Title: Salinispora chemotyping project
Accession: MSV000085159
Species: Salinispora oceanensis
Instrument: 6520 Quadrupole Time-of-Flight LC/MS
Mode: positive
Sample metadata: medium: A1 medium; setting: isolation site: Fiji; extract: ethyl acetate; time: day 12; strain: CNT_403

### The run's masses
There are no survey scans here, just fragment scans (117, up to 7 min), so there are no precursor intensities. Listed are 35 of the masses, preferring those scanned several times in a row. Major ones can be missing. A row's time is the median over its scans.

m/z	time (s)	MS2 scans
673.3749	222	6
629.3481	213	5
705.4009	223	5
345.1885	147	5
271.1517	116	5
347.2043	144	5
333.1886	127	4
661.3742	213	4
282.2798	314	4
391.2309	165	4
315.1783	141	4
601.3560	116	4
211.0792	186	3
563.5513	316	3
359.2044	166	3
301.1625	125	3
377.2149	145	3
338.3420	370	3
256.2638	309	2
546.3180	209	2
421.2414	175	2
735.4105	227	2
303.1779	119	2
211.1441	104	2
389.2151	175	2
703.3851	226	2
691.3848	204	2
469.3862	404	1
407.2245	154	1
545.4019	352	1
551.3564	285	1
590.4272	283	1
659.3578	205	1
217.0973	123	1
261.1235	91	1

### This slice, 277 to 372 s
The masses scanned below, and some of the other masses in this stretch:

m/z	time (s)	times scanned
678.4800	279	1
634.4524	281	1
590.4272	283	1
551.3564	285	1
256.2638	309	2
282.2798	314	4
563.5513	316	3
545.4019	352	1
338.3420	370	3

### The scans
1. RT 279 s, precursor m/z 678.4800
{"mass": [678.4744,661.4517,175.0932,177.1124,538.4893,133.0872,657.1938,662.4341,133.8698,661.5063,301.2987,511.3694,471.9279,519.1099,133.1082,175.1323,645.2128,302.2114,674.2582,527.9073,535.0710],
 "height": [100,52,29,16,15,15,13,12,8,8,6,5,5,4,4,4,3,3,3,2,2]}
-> Precursor loses NH3 to 661.4517. Ion formula probably C35H68NO11+. This scan alone may not settle the call. (p = 0.79)

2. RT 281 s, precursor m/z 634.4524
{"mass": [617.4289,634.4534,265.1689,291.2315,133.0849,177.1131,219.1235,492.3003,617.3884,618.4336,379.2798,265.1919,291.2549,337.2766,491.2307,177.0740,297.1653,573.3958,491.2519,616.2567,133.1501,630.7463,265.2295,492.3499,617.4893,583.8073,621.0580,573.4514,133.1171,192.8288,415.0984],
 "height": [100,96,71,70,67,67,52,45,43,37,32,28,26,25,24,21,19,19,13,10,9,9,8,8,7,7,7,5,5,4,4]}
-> Assigned ions: 617.4289 C33H61O10+, 291.2315 C19H31O2+. Ion formula probably C33H64NO10+. (p = 0.88)

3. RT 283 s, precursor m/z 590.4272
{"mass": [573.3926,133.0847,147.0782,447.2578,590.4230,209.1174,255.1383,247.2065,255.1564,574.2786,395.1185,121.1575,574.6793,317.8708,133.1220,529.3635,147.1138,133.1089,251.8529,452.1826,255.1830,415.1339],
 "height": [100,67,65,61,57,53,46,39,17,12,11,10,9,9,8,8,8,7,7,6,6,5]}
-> Ion formula probably C31H60NO9+. This scan alone may not settle the call. (p = 0.76)

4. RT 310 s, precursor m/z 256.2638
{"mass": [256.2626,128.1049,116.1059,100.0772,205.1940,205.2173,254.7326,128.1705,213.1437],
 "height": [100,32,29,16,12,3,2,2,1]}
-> C16H34NO+; most likely C16H33NO as [M+H]+. No structure assigned.

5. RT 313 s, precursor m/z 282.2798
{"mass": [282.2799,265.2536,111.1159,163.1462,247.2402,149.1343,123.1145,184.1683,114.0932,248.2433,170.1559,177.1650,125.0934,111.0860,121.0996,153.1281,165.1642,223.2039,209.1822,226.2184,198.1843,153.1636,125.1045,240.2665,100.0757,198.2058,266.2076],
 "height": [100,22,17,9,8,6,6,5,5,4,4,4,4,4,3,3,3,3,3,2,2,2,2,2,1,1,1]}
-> Precursor loses H2O + NH3 to 247.2402, C3H9N to 223.2039. C18H36NO+; most likely C18H35NO as [M+H]+. No structure assigned. (p = 0.99)

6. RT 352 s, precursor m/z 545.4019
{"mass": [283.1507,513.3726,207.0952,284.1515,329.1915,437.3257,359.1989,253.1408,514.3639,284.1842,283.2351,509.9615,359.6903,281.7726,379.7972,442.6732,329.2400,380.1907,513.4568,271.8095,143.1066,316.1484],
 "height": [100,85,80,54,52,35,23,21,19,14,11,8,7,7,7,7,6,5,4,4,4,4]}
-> Precursor loses CH4O to 513.3726. Fragment formulas: 513.3726 C25H49N6O5+, 329.1915 C13H25N6O4+, 283.1507 C11H19N6O3+. C26H53N6O6+; most likely C26H52N6O6 as [M+H]+. No structure assigned. (p = 0.74).
Possible structures for C26H52N6O6 [M+H]+ (probability):
- CCCCCCCCCCCCOCN(COC)c1nc(N(COC)COC)nc(N(COC)COC)n1 (in silico) 21%
- something else 79%

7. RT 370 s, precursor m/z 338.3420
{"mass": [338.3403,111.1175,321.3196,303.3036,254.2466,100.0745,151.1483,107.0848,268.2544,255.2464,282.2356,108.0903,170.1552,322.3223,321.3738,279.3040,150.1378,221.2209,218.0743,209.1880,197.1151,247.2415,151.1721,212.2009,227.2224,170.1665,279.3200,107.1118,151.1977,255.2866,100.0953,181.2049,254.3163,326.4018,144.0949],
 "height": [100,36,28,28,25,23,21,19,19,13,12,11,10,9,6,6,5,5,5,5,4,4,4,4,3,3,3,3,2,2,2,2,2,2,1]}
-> Precursor loses H2O + NH3 to 303.3036. A weak lead: FA 22:1 amide, C22H43NO, [M+H]+. (p = 0.56)

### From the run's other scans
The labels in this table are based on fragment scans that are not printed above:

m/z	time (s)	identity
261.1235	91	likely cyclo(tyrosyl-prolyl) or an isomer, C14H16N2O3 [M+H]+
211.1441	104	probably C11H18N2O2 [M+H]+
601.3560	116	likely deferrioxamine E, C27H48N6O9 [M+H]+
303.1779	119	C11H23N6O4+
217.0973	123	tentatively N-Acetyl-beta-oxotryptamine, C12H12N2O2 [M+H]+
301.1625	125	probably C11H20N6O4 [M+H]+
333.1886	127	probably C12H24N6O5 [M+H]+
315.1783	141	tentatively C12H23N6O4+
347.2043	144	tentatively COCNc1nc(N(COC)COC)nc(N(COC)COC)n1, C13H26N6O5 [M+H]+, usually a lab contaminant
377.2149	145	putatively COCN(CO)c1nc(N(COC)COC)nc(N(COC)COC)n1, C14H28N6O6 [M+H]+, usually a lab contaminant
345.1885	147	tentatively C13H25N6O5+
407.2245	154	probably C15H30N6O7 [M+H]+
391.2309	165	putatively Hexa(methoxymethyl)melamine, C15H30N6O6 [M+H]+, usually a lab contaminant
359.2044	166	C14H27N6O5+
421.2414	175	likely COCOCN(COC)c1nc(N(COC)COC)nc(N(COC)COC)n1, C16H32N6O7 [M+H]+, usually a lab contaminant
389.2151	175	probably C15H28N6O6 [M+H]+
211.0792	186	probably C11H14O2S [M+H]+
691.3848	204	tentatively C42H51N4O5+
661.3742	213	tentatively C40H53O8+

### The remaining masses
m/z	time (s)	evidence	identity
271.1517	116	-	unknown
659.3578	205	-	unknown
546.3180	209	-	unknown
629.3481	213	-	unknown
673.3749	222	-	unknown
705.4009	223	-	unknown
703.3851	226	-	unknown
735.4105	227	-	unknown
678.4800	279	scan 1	tentatively C35H68NO11+
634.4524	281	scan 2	tentatively C33H64NO10+
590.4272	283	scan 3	tentatively C31H60NO9+
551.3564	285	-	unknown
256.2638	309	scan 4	probably C16H33NO [M+H]+
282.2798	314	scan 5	probably C18H35NO [M+H]+
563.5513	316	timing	probably [2M+H]+ of the molecule that gives 282.2798 (C18H35NO)
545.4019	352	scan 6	probably C26H52N6O6 [M+H]+
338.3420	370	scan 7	tentatively FA 22:1 amide, C22H43NO [M+H]+, usually a lab contaminant
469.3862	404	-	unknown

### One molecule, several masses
- At 314 s, 2 masses probably come from one molecule, C18H35NO: 282.2798 [M+H]+ and 563.5513 [2M+H]+.